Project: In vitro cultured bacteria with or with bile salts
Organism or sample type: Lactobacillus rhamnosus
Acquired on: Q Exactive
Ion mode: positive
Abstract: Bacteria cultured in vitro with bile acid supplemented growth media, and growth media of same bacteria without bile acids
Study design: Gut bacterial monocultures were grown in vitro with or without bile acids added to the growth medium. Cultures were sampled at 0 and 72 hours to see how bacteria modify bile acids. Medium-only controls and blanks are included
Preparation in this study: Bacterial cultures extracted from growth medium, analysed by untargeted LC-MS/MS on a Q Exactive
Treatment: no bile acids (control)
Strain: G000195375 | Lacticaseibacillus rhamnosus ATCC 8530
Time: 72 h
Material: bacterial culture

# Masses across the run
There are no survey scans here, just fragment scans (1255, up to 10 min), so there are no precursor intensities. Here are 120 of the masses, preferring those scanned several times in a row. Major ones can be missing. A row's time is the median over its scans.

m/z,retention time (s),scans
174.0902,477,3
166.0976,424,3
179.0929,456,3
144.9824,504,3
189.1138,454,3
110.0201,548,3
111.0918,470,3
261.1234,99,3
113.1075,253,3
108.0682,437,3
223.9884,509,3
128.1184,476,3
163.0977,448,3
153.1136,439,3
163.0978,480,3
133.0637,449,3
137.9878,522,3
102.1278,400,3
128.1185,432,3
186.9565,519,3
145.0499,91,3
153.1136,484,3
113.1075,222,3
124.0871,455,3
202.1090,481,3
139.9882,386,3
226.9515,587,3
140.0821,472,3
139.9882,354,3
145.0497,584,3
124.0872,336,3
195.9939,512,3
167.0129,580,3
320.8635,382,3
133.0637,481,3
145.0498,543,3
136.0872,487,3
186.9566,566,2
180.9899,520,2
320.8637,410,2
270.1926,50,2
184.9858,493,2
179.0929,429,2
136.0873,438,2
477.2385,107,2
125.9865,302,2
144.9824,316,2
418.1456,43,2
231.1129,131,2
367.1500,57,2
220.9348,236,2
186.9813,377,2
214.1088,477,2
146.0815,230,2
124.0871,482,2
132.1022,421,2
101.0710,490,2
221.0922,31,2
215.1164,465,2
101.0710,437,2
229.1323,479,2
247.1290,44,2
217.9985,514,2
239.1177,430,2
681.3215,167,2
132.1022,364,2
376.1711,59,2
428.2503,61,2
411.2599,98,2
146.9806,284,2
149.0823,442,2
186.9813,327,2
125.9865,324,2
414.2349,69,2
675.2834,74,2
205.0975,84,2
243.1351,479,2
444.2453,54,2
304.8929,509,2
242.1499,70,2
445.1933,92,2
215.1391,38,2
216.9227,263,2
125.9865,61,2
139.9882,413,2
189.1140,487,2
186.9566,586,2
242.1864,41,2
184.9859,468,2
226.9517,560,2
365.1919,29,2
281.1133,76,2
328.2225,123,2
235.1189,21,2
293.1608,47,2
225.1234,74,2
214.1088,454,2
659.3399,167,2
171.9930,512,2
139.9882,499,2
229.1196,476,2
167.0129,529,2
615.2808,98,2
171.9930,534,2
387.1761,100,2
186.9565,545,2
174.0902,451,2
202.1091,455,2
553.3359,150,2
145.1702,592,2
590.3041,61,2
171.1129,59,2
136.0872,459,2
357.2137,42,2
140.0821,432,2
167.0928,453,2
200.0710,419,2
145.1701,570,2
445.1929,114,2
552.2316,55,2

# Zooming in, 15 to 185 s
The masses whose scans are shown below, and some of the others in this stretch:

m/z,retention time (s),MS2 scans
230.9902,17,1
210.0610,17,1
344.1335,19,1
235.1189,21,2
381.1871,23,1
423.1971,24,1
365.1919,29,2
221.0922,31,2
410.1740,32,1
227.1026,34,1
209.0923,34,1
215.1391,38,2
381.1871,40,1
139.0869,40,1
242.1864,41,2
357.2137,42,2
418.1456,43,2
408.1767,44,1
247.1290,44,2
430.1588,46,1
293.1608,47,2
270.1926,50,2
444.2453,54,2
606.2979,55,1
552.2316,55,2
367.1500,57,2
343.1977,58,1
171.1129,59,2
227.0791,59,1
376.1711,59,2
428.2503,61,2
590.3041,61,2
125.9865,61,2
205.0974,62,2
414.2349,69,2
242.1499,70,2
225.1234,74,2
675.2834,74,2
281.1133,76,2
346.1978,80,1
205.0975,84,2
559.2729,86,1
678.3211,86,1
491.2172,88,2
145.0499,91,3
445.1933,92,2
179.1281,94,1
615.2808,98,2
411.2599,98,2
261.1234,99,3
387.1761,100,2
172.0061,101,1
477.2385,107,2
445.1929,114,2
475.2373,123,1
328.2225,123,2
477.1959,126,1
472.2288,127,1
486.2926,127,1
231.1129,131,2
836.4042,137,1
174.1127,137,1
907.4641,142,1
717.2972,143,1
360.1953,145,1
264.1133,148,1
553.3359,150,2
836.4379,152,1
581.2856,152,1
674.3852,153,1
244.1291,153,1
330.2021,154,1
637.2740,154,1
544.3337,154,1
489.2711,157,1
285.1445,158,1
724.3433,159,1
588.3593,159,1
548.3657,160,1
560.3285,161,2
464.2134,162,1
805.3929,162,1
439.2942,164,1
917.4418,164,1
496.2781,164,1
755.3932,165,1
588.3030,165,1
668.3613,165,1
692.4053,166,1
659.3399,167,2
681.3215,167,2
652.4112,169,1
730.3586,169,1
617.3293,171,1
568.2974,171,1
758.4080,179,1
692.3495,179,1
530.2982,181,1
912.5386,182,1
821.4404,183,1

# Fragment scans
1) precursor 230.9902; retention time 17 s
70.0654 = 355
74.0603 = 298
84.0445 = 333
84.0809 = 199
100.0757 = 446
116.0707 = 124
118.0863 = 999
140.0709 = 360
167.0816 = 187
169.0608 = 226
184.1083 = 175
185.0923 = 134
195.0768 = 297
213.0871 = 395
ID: No confident formula. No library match.

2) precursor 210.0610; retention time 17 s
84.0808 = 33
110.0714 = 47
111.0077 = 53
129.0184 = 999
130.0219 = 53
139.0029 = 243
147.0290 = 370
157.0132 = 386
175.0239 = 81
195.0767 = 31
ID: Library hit: Citric acid; C6H8O7; [M+NH4]+; O=C(O)CC(O)(CC(=O)O)C(=O)O.
Assigned peaks: 175.0239 = C6H7O6+ | 157.0132 = C6H5O5+ | 147.0290 = C5H7O5+ | 129.0184 = C5H5O4+ | 111.0077 = C5H3O3+

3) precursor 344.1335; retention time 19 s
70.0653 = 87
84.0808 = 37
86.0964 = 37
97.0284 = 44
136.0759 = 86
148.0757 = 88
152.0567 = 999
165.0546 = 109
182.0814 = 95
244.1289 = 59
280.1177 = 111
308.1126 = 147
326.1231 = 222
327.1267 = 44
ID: Ion formula probably C15H22NO8+.

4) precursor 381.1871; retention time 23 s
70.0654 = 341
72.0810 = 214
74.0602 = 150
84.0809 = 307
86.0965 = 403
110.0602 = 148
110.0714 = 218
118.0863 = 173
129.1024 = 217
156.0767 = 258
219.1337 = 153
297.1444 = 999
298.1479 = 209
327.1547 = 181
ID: Ion C15H29N2O9+, likely [M+H]+ of C15H28N2O9; structure open.
Assigned peaks: 327.1547 = C15H23N2O6+ | 297.1444 = C14H21N2O5+ | 219.1337 = C9H19N2O4+ | 129.1024 = C6H13N2O+ | 118.0863 = C5H12NO2+ | 110.0602 = C6H8NO+ | 86.0965 = C5H12N+ | 84.0809 = C5H10N+ | 74.0602 = C3H8NO+ | 72.0810 = C4H10N+ | 70.0654 = C4H8N+

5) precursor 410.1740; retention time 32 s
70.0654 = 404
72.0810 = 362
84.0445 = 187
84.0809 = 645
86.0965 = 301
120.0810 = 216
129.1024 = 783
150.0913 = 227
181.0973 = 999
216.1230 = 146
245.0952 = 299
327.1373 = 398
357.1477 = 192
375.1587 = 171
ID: Ion C19H28N3O5S+, likely [M+H]+ of C19H27N3O5S; structure open. This scan alone may not settle the call.
Assigned peaks: 357.1477 = C16H25N2O5S+ | 327.1373 = C15H23N2O4S+ | 245.0952 = C10H17N2O3S+ | 216.1230 = C10H18NO4+ | 181.0973 = C9H13N2O2+ | 150.0913 = C9H12NO+ | 129.1024 = C6H13N2O+ | 120.0810 = C8H10N+ | 86.0965 = C5H12N+ | 84.0809 = C5H10N+ | 84.0445 = C4H6NO+ | 72.0810 = C4H10N+ | 70.0654 = C4H8N+
Structure candidates for C19H27N3O5S [M+H]+, most likely first: CS(=O)CCC(NC(=O)C1CCCN1)C(=O)NC(Cc1ccccc1)C(=O)O (in silico) (0.12) | CS(=O)CCC(N)C(=O)N1CCCC1C(=O)NC(Cc1ccccc1)C(=O)O (in silico) (0.04) | none of these (0.84)

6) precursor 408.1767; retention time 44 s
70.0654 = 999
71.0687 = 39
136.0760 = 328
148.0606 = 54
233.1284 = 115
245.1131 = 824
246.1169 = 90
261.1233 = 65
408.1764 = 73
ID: [M+H]+ of C19H25N3O7; probably Tyr-Pro-Glu, NC(Cc1ccc(O)cc1)C(=O)N1CCCC1C(=O)NC(CCC(=O)O)C(=O)O or a near isomer.
Assigned peaks: 408.1764 = precursor | 261.1233 = C14H17N2O3+ | 245.1131 = C10H17N2O5+ | 233.1284 = C13H17N2O2+ | 148.0606 = C5H10NO4+ | 136.0760 = C8H10NO+ | 70.0654 = C4H8N+

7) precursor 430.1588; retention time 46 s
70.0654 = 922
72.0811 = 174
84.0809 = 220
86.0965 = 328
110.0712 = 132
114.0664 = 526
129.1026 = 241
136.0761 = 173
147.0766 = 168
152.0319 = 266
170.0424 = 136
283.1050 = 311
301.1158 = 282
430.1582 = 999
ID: Elutes with scan 6, and together they fit one molecule, C19H25N3O7, as [M+H]+ there and [M+Na]+ here. [M+Na]+ of C19H25N3O7; probably Tyr-Pro-Glu, NC(Cc1ccc(O)cc1)C(=O)N1CCCC1C(=O)NC(CCC(=O)O)C(=O)O or a near isomer. Class: Polypeptides. Another ion of the same compound would help confirm this.
Assigned peaks: 430.1582 = precursor | 301.1158 = C14H18N2NaO4+ | 283.1050 = C14H16N2NaO3+ | 170.0424 = C5H9NNaO4+ | 152.0319 = C5H7NNaO3+ | 147.0766 = C5H11N2O3+ | 136.0761 = C8H10NO+ | 129.1026 = C6H13N2O+ | 114.0664 = C4H8N3O+ | 110.0712 = C5H8N3+ | 86.0965 = C5H12N+ | 84.0809 = C5H10N+ | 72.0811 = C4H10N+ | 70.0654 = C4H8N+

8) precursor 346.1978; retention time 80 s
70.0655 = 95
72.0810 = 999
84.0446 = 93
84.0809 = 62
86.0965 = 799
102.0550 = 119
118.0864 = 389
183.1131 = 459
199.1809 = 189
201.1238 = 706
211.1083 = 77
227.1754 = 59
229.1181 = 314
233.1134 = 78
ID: [M+H]+ of C15H27N3O6; a weak lead is Ile-Asp-Val, CCC(C)C(N)C(=O)NC(CC(=O)O)C(=O)NC(C(=O)O)C(C)C or something close to it.
Assigned peaks: 233.1134 = C9H17N2O5+ | 229.1181 = C10H17N2O4+ | 227.1754 = C12H23N2O2+ | 211.1083 = C10H15N2O3+ | 201.1238 = C9H17N2O3+ | 199.1809 = C11H23N2O+ | 183.1131 = C9H15N2O2+ | 118.0864 = C5H12NO2+ | 102.0550 = C4H8NO2+ | 86.0965 = C5H12N+ | 84.0809 = C5H10N+ | 84.0446 = C4H6NO+ | 72.0810 = C4H10N+ | 70.0655 = C4H8N+
Structure candidates for C15H27N3O6 [M+H]+, most likely first: Ile-Asp-Val, CCC(C)C(N)C(=O)NC(CC(=O)O)C(=O)NC(C(=O)O)C(C)C (0.28) | Leu-Asp-Val, CC(C)CC(N)C(=O)NC(CC(=O)O)C(=O)NC(C(=O)O)C(C)C (0.17) | none of these (0.55)

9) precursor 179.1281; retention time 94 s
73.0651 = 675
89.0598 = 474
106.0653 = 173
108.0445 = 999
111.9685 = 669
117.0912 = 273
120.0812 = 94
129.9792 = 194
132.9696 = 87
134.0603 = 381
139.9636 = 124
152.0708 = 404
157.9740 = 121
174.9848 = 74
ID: Composition C8H19O4+; not identified further. Much of the strong signal is not assigned to this ion.

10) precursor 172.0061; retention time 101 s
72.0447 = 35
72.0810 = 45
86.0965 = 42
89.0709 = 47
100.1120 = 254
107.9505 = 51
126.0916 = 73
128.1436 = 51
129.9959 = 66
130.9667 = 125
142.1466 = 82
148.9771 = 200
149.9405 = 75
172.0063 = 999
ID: Neutral losses: C2H2O to 129.9959. No confident formula. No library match.

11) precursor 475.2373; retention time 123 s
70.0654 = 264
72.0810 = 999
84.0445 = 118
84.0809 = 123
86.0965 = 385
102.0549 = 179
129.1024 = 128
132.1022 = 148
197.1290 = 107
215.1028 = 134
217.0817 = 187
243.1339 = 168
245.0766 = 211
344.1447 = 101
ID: Low-mass fragments fit 132.1022 C6H14NO2+, 129.1024 C6H13N2O+, 102.0549 C4H8NO2+, 86.0965 C5H12N+, 84.0809 C5H10N+, 84.0445 C4H6NO+, 72.0810 C4H10N+, 70.0654 C4H8N+. Tentative formulas, best first: C18H36N4NaO9+ 0.11. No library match.

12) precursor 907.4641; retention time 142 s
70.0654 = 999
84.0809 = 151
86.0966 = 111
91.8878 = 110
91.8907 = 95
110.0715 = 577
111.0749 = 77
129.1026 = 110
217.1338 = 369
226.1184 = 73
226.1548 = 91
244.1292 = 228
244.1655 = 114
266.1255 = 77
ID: Low-mass fragments fit 129.1026 C6H13N2O+, 110.0715 C5H8N3+, 86.0966 C5H12N+, 84.0809 C5H10N+, 70.0654 C4H8N+. No confident formula. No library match.

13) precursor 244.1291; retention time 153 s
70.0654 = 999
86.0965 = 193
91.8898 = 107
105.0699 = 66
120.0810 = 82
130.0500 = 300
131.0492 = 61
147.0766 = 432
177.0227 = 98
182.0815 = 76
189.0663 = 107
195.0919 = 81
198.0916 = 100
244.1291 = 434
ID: [M+H]+ of C10H17N3O4; probably Pro-Gln, NC(=O)CCC(NC(=O)C1CCCN1)C(=O)O or a near isomer.
Assigned peaks: 244.1291 = precursor | 182.0815 = C9H12NO3+ | 147.0766 = C5H11N2O3+ | 131.0492 = C9H7O+ | 130.0500 = C5H8NO3+ | 120.0810 = C8H10N+ | 105.0699 = C8H9+ | 86.0965 = C5H12N+ | 70.0654 = C4H8N+

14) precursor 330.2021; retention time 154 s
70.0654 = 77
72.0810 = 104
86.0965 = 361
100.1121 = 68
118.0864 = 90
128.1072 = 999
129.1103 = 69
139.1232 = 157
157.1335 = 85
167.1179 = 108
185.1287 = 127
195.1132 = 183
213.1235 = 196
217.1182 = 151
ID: Ion C15H28N3O5+, likely [M+H]+ of C15H27N3O5; structure open.
Assigned peaks: 217.1182 = C9H17N2O4+ | 213.1235 = C10H17N2O3+ | 195.1132 = C10H15N2O2+ | 185.1287 = C9H17N2O2+ | 167.1179 = C9H15N2O+ | 157.1335 = C8H17N2O+ | 139.1232 = C8H15N2+ | 128.1072 = C7H14NO+ | 118.0864 = C5H12NO2+ | 100.1121 = C6H14N+ | 86.0965 = C5H12N+ | 72.0810 = C4H10N+ | 70.0654 = C4H8N+

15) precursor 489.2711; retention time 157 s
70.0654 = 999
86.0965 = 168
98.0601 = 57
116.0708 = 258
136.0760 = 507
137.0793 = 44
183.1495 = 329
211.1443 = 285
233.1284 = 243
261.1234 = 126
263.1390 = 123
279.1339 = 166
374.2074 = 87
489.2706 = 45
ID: [M+H]+ of C25H36N4O6; a weak lead is CC(C)CC(N)C(=O)N1CCCC1C(=O)NC(Cc1ccc(O)cc1)C(=O)N1CCCC1C(=O)O or something close to it. Class: Polypeptides.
Assigned peaks: 489.2706 = precursor | 374.2074 = C20H28N3O4+ | 279.1339 = C14H19N2O4+ | 263.1390 = C14H19N2O3+ | 261.1234 = C14H17N2O3+ | 233.1284 = C13H17N2O2+ | 211.1443 = C11H19N2O2+ | 183.1495 = C10H19N2O+ | 136.0760 = C8H10NO+ | 116.0708 = C5H10NO2+ | 98.0601 = C5H8NO+ | 86.0965 = C5H12N+ | 70.0654 = C4H8N+
Structure candidates for C25H36N4O6 [M+H]+, most likely first: CC(C)CC(N)C(=O)N1CCCC1C(=O)NC(Cc1ccc(O)cc1)C(=O)N1CCCC1C(=O)O (0.11) | none of these (0.89)

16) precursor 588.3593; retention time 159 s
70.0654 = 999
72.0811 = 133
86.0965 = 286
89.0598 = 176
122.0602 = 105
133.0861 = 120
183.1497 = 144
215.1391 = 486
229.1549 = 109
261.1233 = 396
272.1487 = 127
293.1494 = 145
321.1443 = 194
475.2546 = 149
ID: Ion formula probably C26H54NO13+. The call may need more than this one scan.
Assigned peaks: 475.2546 = C23H39O10+ | 272.1487 = C13H22NO5+ | 133.0861 = C6H13O3+ | 89.0598 = C4H9O2+

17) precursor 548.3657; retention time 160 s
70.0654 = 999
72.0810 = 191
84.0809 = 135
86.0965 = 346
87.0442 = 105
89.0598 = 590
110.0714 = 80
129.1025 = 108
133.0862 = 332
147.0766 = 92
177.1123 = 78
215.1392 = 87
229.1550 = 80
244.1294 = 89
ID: Low-mass fragments fit 147.0766 C5H11N2O3+, 133.0862 C6H13O3+, 129.1025 C6H13N2O+, 110.0714 C5H8N3+, 89.0598 C4H9O2+, 87.0442 C4H7O2+, 86.0965 C5H12N+, 84.0809 C5H10N+, 72.0810 C4H10N+, 70.0654 C4H8N+. No confident formula. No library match.

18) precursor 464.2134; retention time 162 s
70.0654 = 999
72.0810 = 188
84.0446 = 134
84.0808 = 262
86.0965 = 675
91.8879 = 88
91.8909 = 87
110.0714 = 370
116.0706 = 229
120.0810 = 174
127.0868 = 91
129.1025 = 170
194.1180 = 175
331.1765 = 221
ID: Low-mass fragments fit 129.1025 C6H13N2O+, 127.0868 C6H11N2O+, 120.0810 C8H10N+, 116.0706 C5H10NO2+, 110.0714 C5H8N3+, 86.0965 C5H12N+, 84.0808 C5H10N+, 84.0446 C4H6NO+, 72.0810 C4H10N+, 70.0654 C4H8N+. No confident formula. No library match.

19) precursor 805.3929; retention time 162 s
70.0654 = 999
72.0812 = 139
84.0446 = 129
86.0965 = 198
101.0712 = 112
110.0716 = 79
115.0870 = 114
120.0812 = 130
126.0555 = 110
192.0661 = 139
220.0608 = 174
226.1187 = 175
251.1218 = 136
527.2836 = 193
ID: Ion C37H57N8O10S+, likely [M+H]+ of C37H56N8O10S; structure open.
Assigned peaks: 226.1187 = C10H16N3O3+ | 126.0555 = C6H8NO2+ | 120.0812 = C8H10N+ | 115.0870 = C5H11N2O+ | 110.0716 = C5H8N3+ | 101.0712 = C4H9N2O+ | 86.0965 = C5H12N+ | 84.0446 = C4H6NO+ | 72.0812 = C4H10N+ | 70.0654 = C4H8N+
Structure candidates for C37H56N8O10S [M+H]+, most likely first: CSCCC(N)C(=O)NC(Cc1ccccc1)C(=O)N1CCCC1C(=O)N1CCCC1C(=O)NC(CCC(N)=O)C(=O)NC(CO)C(=O)NC(C(=O)O)C(C)C (in silico) (0.19) | none of these (0.81)

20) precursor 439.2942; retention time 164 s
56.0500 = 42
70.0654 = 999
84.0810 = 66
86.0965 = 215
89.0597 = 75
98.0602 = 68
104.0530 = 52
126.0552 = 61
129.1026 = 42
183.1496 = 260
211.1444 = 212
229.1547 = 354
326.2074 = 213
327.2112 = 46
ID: Low-mass fragments fit 126.0552 C6H8NO2+, 98.0602 C5H8NO+, 89.0597 C4H9O2+, 86.0965 C5H12N+, 84.0810 C5H10N+, 70.0654 C4H8N+. Tentative formulas, best first: C27H39N2O3+ 0.12. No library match.

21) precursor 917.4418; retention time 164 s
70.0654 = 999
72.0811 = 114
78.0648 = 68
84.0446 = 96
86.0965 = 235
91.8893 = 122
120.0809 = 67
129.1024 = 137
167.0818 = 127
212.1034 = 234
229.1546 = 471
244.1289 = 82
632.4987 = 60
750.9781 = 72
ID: Low-mass fragments fit 167.0818 C8H11N2O2+, 129.1024 C6H13N2O+, 120.0809 C8H10N+, 86.0965 C5H12N+, 84.0446 C4H6NO+, 72.0811 C4H10N+, 70.0654 C4H8N+. No confident formula. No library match.

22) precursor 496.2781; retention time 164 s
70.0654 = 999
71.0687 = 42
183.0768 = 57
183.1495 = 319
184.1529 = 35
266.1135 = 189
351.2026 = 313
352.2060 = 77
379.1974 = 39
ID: Ion C23H38N5O7+, likely [M+H]+ of C23H37N5O7; structure open.
Assigned peaks: 351.2026 = C17H27N4O4+ | 266.1135 = C12H16N3O4+ | 183.1495 = C10H19N2O+ | 183.0768 = C8H11N2O3+ | 70.0654 = C4H8N+
Structure candidates for C23H37N5O7 [M+H]+, most likely first: CCC(C)C(NC(=O)C1CCCN1C(=O)CNC(=O)C1CCC(=O)N1)C(=O)NC(C(=O)O)C(C)C (in silico) (0.08) | CC(C)CC(NC(=O)C1CCCN1C(=O)CNC(=O)C1CCC(=O)N1)C(=O)NC(C(=O)O)C(C)C (in silico) (0.06) | none of these (0.86)

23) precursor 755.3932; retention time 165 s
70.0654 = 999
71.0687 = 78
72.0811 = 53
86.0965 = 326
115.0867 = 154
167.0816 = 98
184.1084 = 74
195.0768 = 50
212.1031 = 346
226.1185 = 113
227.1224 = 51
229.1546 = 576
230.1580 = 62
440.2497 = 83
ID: Ion C33H55N8O12+, likely [M+H]+ of C33H54N8O12; structure open. Class: Peptidomimetics.
Assigned peaks: 229.1546 = C11H21N2O3+ | 226.1185 = C10H16N3O3+ | 212.1031 = C9H14N3O3+ | 195.0768 = C9H11N2O3+ | 184.1084 = C8H14N3O2+ | 167.0816 = C8H11N2O2+ | 115.0867 = C5H11N2O+ | 86.0965 = C5H12N+ | 72.0811 = C4H10N+ | 70.0654 = C4H8N+
Structure candidates for C33H54N8O12 [M+H]+, most likely first: CCC(C)C(NC(=O)C1CCCN1C(=O)C(CC(N)=O)NC(=O)C1CCCN1C(=O)C(NC(=O)C(CC(=O)O)NC(=O)C(N)CO)C(C)CC)C(=O)O (in silico) (0.10) | none of these (0.90)

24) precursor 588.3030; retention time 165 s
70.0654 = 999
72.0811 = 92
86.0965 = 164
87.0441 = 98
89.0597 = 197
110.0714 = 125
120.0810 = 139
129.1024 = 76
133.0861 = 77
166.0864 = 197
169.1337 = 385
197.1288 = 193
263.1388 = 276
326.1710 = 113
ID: Ion C29H42N5O8+, likely [M+H]+ of C29H41N5O8; structure open.
Assigned peaks: 326.1710 = C15H24N3O5+ | 263.1388 = C14H19N2O3+ | 197.1288 = C10H17N2O2+ | 169.1337 = C9H17N2O+ | 166.0864 = C9H12NO2+ | 129.1024 = C6H13N2O+ | 120.0810 = C8H10N+ | 110.0714 = C5H8N3+ | 87.0441 = C4H7O2+ | 86.0965 = C5H12N+ | 72.0811 = C4H10N+ | 70.0654 = C4H8N+
Structure candidates for C29H41N5O8 [M+H]+, most likely first: CC(C)C(NC(=O)C1CCCN1)C(=O)NC(CCC(=O)O)C(=O)N1CCCC1C(=O)NC(Cc1ccccc1)C(=O)O (0.50) | none of these (0.50)

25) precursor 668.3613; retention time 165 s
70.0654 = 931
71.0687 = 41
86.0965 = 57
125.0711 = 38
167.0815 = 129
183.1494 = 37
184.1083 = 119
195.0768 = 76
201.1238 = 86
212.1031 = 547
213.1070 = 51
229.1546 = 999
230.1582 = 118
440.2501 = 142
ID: Ion C30H50N7O10+, likely [M+H]+ of C30H49N7O10; structure open.
Assigned peaks: 229.1546 = C11H21N2O3+ | 212.1031 = C9H14N3O3+ | 201.1238 = C9H17N2O3+ | 195.0768 = C9H11N2O3+ | 184.1083 = C8H14N3O2+ | 167.0815 = C8H11N2O2+ | 86.0965 = C5H12N+ | 70.0654 = C4H8N+

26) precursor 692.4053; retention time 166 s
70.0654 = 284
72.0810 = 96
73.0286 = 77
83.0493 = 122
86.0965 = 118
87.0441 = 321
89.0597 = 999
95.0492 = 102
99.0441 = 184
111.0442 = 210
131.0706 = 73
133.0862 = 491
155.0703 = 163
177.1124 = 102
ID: Composition C30H62NO16+; not identified further.
Assigned peaks: 177.1124 = C8H17O4+ | 155.0703 = C8H11O3+ | 133.0862 = C6H13O3+ | 131.0706 = C6H11O3+ | 111.0442 = C6H7O2+ | 99.0441 = C5H7O2+ | 95.0492 = C6H7O+ | 89.0597 = C4H9O2+ | 87.0441 = C4H7O2+ | 83.0493 = C5H7O+ | 73.0286 = C3H5O2+

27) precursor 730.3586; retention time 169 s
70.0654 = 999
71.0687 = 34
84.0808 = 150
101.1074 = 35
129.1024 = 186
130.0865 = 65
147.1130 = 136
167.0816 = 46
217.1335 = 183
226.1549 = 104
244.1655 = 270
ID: Composition C35H52N7O8S+; not identified further.
Assigned peaks: 244.1655 = C11H22N3O3+ | 226.1549 = C11H20N3O2+ | 217.1335 = C13H17N2O+ | 167.0816 = C8H11N2O2+ | 147.1130 = C6H15N2O2+ | 130.0865 = C6H12NO2+ | 129.1024 = C6H13N2O+ | 84.0808 = C5H10N+ | 70.0654 = C4H8N+

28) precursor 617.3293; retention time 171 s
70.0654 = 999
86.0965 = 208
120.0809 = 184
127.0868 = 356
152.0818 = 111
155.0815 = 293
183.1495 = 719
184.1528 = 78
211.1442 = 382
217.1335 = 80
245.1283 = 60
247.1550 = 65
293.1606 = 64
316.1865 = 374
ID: Composition C30H45N6O8+; not identified further.
Assigned peaks: 316.1865 = C14H26N3O5+ | 245.1283 = C14H17N2O2+ | 217.1335 = C13H17N2O+ | 211.1442 = C11H19N2O2+ | 183.1495 = C10H19N2O+ | 155.0815 = C7H11N2O2+ | 152.0818 = C7H10N3O+ | 127.0868 = C6H11N2O+ | 120.0809 = C8H10N+ | 86.0965 = C5H12N+ | 70.0654 = C4H8N+

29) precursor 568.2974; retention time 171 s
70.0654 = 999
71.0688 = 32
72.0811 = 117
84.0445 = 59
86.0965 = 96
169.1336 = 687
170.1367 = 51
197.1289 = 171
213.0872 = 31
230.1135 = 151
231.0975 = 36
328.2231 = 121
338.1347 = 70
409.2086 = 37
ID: Ion C26H42N5O9+, likely [M+H]+ of C26H41N5O9; structure open.
Assigned peaks: 338.1347 = C15H20N3O6+ | 328.2231 = C16H30N3O4+ | 230.1135 = C9H16N3O4+ | 197.1289 = C10H17N2O2+ | 169.1336 = C9H17N2O+ | 86.0965 = C5H12N+ | 84.0445 = C4H6NO+ | 72.0811 = C4H10N+ | 70.0654 = C4H8N+
Structure candidates for C26H41N5O9 [M+H]+, most likely first: CC(C)CC(NC(=O)C(NC(=O)C1CCCN1C(=O)C(CCC(=O)O)NC(=O)C1CCC(=O)N1)C(C)C)C(=O)O (in silico) (0.12) | none of these (0.88)

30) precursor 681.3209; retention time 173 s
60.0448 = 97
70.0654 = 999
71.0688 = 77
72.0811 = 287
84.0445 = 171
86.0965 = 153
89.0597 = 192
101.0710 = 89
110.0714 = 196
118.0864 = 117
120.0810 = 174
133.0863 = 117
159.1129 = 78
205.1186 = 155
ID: Ion C32H46N6NaO9+, likely [M+Na]+ of C32H46N6O9; structure open. Another ion of the same compound would help confirm this.
Assigned peaks: 205.1186 = C8H17N2O4+ | 159.1129 = C7H15N2O2+ | 120.0810 = C8H10N+ | 118.0864 = C5H12NO2+ | 110.0714 = C5H8N3+ | 101.0710 = C4H9N2O+ | 86.0965 = C5H12N+ | 84.0445 = C4H6NO+ | 72.0811 = C4H10N+ | 70.0654 = C4H8N+ | 60.0448 = C2H6NO+

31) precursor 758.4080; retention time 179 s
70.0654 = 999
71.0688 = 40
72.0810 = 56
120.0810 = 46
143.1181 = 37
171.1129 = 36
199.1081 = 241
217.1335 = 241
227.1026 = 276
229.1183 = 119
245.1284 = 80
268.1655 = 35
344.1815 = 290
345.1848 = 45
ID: Composition C37H56N7O10+; not identified further.
Assigned peaks: 344.1815 = C15H26N3O6+ | 245.1284 = C14H17N2O2+ | 229.1183 = C10H17N2O4+ | 227.1026 = C10H15N2O4+ | 217.1335 = C13H17N2O+ | 199.1081 = C9H15N2O3+ | 120.0810 = C8H10N+ | 72.0810 = C4H10N+ | 70.0654 = C4H8N+

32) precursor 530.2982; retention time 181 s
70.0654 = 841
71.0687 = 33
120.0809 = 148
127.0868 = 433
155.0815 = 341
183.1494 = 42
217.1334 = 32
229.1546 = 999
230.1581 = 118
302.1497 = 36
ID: Ion C27H40N5O6+, likely [M+H]+ of C27H39N5O6; structure open.
Assigned peaks: 229.1546 = C11H21N2O3+ | 183.1494 = C10H19N2O+ | 155.0815 = C7H11N2O2+ | 127.0868 = C6H11N2O+ | 120.0809 = C8H10N+ | 70.0654 = C4H8N+
Structure candidates for C27H39N5O6 [M+H]+, most likely first: CCC(C)C(NC(=O)C1CCCN1C(=O)C(Cc1ccccc1)NC(=O)C1CCCN1C(=O)CN)C(=O)O (0.49) | CC(C)CC(NC(=O)C1CCCN1C(=O)C(Cc1ccccc1)NC(=O)C1CCCN1C(=O)CN)C(=O)O (0.21) | none of these (0.30)

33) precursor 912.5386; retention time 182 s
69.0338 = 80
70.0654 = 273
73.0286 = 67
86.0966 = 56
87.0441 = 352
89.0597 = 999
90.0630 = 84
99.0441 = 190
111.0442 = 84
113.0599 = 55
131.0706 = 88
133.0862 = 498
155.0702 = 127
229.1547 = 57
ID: Low-mass fragments fit 155.0702 C8H11O3+, 133.0862 C6H13O3+, 131.0706 C6H11O3+, 113.0599 C6H9O2+, 111.0442 C6H7O2+, 99.0441 C5H7O2+, 89.0597 C4H9O2+, 87.0441 C4H7O2+, 86.0966 C5H12N+, 73.0286 C3H5O2+, 70.0654 C4H8N+, 69.0338 C4H5O+. No confident formula. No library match.

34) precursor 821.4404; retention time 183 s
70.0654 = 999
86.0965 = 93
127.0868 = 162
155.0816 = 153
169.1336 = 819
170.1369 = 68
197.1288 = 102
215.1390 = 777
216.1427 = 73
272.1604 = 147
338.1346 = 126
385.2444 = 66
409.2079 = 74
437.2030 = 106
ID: Ion C38H61N8O12+, likely [M+H]+ of C38H60N8O12; structure open. Class: Polypeptides.
Assigned peaks: 338.1346 = C15H20N3O6+ | 272.1604 = C12H22N3O4+ | 215.1390 = C10H19N2O3+ | 197.1288 = C10H17N2O2+ | 169.1336 = C9H17N2O+ | 155.0816 = C7H11N2O2+ | 127.0868 = C6H11N2O+ | 86.0965 = C5H12N+ | 70.0654 = C4H8N+
Structure candidates for C38H60N8O12 [M+H]+, most likely first: CC(C)CC(NC(=O)C(NC(=O)C1CCCN1C(=O)C(CCC(=O)O)NC(=O)C1CCC(=O)N1)C(C)C)C(=O)NCC(=O)N1CCCC1C(=O)NC(C(=O)O)C(C)C (in silico) (0.19) | none of these (0.81)

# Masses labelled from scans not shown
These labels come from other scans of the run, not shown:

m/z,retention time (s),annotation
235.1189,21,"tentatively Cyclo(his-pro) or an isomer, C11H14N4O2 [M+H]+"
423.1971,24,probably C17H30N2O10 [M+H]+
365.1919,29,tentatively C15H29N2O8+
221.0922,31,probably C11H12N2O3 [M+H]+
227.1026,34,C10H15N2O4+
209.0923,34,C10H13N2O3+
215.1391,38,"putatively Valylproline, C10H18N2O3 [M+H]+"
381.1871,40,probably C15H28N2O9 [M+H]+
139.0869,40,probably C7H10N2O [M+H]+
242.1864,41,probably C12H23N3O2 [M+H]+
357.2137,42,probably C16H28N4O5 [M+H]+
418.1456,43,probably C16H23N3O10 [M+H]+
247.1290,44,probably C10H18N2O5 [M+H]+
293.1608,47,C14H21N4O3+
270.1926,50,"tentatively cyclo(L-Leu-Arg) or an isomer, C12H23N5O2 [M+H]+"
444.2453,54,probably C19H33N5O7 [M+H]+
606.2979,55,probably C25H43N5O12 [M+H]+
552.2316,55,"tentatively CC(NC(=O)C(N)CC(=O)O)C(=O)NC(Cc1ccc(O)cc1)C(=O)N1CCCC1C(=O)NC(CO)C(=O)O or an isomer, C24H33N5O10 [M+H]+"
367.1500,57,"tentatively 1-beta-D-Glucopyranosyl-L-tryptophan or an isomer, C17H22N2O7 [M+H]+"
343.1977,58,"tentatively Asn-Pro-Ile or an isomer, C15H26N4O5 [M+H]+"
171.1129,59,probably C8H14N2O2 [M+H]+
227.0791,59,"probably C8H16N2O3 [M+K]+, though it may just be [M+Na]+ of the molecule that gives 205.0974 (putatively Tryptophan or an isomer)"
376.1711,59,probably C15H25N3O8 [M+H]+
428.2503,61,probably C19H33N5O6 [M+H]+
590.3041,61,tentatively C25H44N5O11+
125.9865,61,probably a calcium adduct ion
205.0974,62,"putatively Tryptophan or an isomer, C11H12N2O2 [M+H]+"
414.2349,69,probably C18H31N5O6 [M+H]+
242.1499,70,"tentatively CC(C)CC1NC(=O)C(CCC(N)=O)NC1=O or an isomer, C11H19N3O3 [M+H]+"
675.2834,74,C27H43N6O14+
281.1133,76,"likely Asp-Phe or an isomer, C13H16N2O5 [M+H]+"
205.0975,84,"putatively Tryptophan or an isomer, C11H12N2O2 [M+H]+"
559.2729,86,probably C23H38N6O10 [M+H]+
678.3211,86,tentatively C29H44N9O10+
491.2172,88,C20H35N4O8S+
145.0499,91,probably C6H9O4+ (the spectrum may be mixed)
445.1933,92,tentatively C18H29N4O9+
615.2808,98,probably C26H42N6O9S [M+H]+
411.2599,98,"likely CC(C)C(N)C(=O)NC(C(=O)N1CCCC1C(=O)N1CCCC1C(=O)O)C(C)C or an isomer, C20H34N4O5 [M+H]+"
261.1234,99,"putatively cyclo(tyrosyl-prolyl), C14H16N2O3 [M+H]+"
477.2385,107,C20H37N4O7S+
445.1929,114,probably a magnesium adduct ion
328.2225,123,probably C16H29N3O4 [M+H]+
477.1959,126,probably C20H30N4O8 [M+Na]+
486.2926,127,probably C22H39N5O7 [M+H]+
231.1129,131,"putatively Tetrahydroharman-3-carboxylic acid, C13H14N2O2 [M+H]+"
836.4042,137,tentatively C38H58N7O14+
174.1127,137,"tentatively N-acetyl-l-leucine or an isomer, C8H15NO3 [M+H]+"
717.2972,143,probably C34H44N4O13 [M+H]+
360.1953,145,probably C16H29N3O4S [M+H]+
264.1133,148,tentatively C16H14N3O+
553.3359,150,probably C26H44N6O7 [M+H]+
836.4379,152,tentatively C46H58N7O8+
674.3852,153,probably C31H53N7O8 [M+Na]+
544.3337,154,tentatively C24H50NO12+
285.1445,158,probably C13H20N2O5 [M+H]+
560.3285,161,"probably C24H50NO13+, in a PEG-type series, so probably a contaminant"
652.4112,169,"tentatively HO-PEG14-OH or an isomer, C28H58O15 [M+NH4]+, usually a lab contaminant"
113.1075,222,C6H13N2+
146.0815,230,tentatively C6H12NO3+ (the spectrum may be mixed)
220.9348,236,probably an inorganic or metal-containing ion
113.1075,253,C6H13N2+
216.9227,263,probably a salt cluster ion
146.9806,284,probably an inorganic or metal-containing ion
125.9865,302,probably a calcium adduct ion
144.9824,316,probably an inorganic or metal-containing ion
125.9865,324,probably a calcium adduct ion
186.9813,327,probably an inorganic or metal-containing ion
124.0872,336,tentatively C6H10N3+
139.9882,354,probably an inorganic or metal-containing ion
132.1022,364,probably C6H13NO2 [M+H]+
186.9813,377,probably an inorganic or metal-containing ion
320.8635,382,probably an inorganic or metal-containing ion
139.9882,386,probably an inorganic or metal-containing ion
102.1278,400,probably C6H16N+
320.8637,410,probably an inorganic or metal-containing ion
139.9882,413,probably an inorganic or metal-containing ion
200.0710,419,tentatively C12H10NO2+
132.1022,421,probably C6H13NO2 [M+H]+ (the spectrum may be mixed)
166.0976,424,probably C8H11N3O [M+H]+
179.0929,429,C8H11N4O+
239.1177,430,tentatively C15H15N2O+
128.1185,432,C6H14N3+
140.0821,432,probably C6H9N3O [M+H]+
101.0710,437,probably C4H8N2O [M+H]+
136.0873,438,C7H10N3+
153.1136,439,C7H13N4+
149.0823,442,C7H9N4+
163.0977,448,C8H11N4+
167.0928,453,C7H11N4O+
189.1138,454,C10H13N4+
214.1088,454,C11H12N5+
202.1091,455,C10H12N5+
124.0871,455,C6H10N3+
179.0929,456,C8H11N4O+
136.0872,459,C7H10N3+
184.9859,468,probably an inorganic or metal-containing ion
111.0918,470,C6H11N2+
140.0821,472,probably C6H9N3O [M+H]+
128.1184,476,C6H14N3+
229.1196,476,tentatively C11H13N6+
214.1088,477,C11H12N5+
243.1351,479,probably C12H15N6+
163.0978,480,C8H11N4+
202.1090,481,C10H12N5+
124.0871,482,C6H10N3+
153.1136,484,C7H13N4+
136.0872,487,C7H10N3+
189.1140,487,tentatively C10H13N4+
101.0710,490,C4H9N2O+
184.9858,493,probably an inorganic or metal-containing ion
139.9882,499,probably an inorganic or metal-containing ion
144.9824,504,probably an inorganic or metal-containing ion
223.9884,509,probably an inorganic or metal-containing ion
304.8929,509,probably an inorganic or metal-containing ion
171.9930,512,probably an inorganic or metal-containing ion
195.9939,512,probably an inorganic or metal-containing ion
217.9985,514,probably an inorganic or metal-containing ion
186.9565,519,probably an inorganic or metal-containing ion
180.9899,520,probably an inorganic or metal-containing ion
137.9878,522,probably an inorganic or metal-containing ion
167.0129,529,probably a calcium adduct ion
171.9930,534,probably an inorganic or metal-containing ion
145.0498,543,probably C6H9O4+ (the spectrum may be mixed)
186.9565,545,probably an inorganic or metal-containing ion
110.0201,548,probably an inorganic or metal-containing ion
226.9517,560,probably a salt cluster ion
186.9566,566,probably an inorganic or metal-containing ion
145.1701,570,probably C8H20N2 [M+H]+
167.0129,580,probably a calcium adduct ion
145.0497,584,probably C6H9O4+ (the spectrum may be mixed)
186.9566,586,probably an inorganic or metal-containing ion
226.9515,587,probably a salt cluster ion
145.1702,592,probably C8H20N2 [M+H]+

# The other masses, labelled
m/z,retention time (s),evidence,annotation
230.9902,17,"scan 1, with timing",probably [M+K]+ of the molecule that gives 210.0610 (putatively Citric acid)
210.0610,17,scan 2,"putatively Citric acid, C6H8O7 [M+NH4]+"
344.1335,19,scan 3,tentatively C15H22NO8+
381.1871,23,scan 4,probably C15H28N2O9 [M+H]+
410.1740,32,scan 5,probably C19H27N3O5S [M+H]+
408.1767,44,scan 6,"likely Tyr-Pro-Glu or an isomer, C19H25N3O7 [M+H]+"
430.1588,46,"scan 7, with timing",probably [M+Na]+ of the molecule that gives 408.1767 (likely Tyr-Pro-Glu or an isomer)
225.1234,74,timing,probably [M+H-NH3]+ of the molecule that gives 242.1499 (tentatively CC(C)CC1NC(=O)C(CCC(N)=O)NC1=O or an isomer)
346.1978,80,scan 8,"tentatively Ile-Asp-Val or an isomer, C15H27N3O6 [M+H]+"
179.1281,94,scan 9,probably C8H19O4+ (the spectrum may be mixed)
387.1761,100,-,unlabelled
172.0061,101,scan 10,unlabelled
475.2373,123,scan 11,unlabelled
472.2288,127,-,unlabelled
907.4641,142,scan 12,unlabelled
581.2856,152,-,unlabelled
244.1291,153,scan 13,"likely Pro-Gln or an isomer, C10H17N3O4 [M+H]+"
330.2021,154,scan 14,probably C15H27N3O5 [M+H]+
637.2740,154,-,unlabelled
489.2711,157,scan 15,"tentatively CC(C)CC(N)C(=O)N1CCCC1C(=O)NC(Cc1ccc(O)cc1)C(=O)N1CCCC1C(=O)O or an isomer, C25H36N4O6 [M+H]+"
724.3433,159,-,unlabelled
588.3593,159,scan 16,tentatively C26H54NO13+
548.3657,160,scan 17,unlabelled
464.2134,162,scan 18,unlabelled
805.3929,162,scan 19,probably C37H56N8O10S [M+H]+
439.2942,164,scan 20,unlabelled
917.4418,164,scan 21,unlabelled
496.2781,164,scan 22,probably C23H37N5O7 [M+H]+
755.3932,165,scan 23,probably C33H54N8O12 [M+H]+
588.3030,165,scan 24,probably C29H41N5O8 [M+H]+
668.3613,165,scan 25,probably C30H49N7O10 [M+H]+
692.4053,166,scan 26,"C30H62NO16+, in a PEG-type series, so probably a contaminant"
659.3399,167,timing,probably [M+H]+ of the molecule that gives 681.3215 (C32H46N6O9)
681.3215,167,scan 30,probably C32H46N6O9 [M+Na]+
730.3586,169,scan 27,C35H52N7O8S+
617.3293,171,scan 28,C30H45N6O8+
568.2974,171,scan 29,probably C26H41N5O9 [M+H]+
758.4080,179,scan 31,C37H56N7O10+
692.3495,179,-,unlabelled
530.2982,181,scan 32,probably C27H39N5O6 [M+H]+
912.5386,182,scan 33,unlabelled
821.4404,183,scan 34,probably C38H60N8O12 [M+H]+
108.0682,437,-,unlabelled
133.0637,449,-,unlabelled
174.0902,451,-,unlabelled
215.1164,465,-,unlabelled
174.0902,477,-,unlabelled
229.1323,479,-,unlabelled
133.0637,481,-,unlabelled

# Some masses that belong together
- At 17 s, 2 masses probably come from one molecule, putatively Citric acid (C6H8O7): 210.0610 [M+NH4]+ and 230.9902 [M+K]+.
- At 44 s, 2 masses probably come from one molecule, likely Tyr-Pro-Glu or an isomer (C19H25N3O7): 408.1767 [M+H]+ and 430.1588 [M+Na]+.
- At 70 s, 2 masses probably come from one molecule, tentatively CC(C)CC1NC(=O)C(CCC(N)=O)NC1=O or an isomer (C11H19N3O3): 242.1499 [M+H]+ and 225.1234 [M+H-NH3]+.
- At 167 s, 2 masses probably come from one molecule, C32H46N6O9: 681.3215 [M+Na]+ and 659.3399 [M+H]+.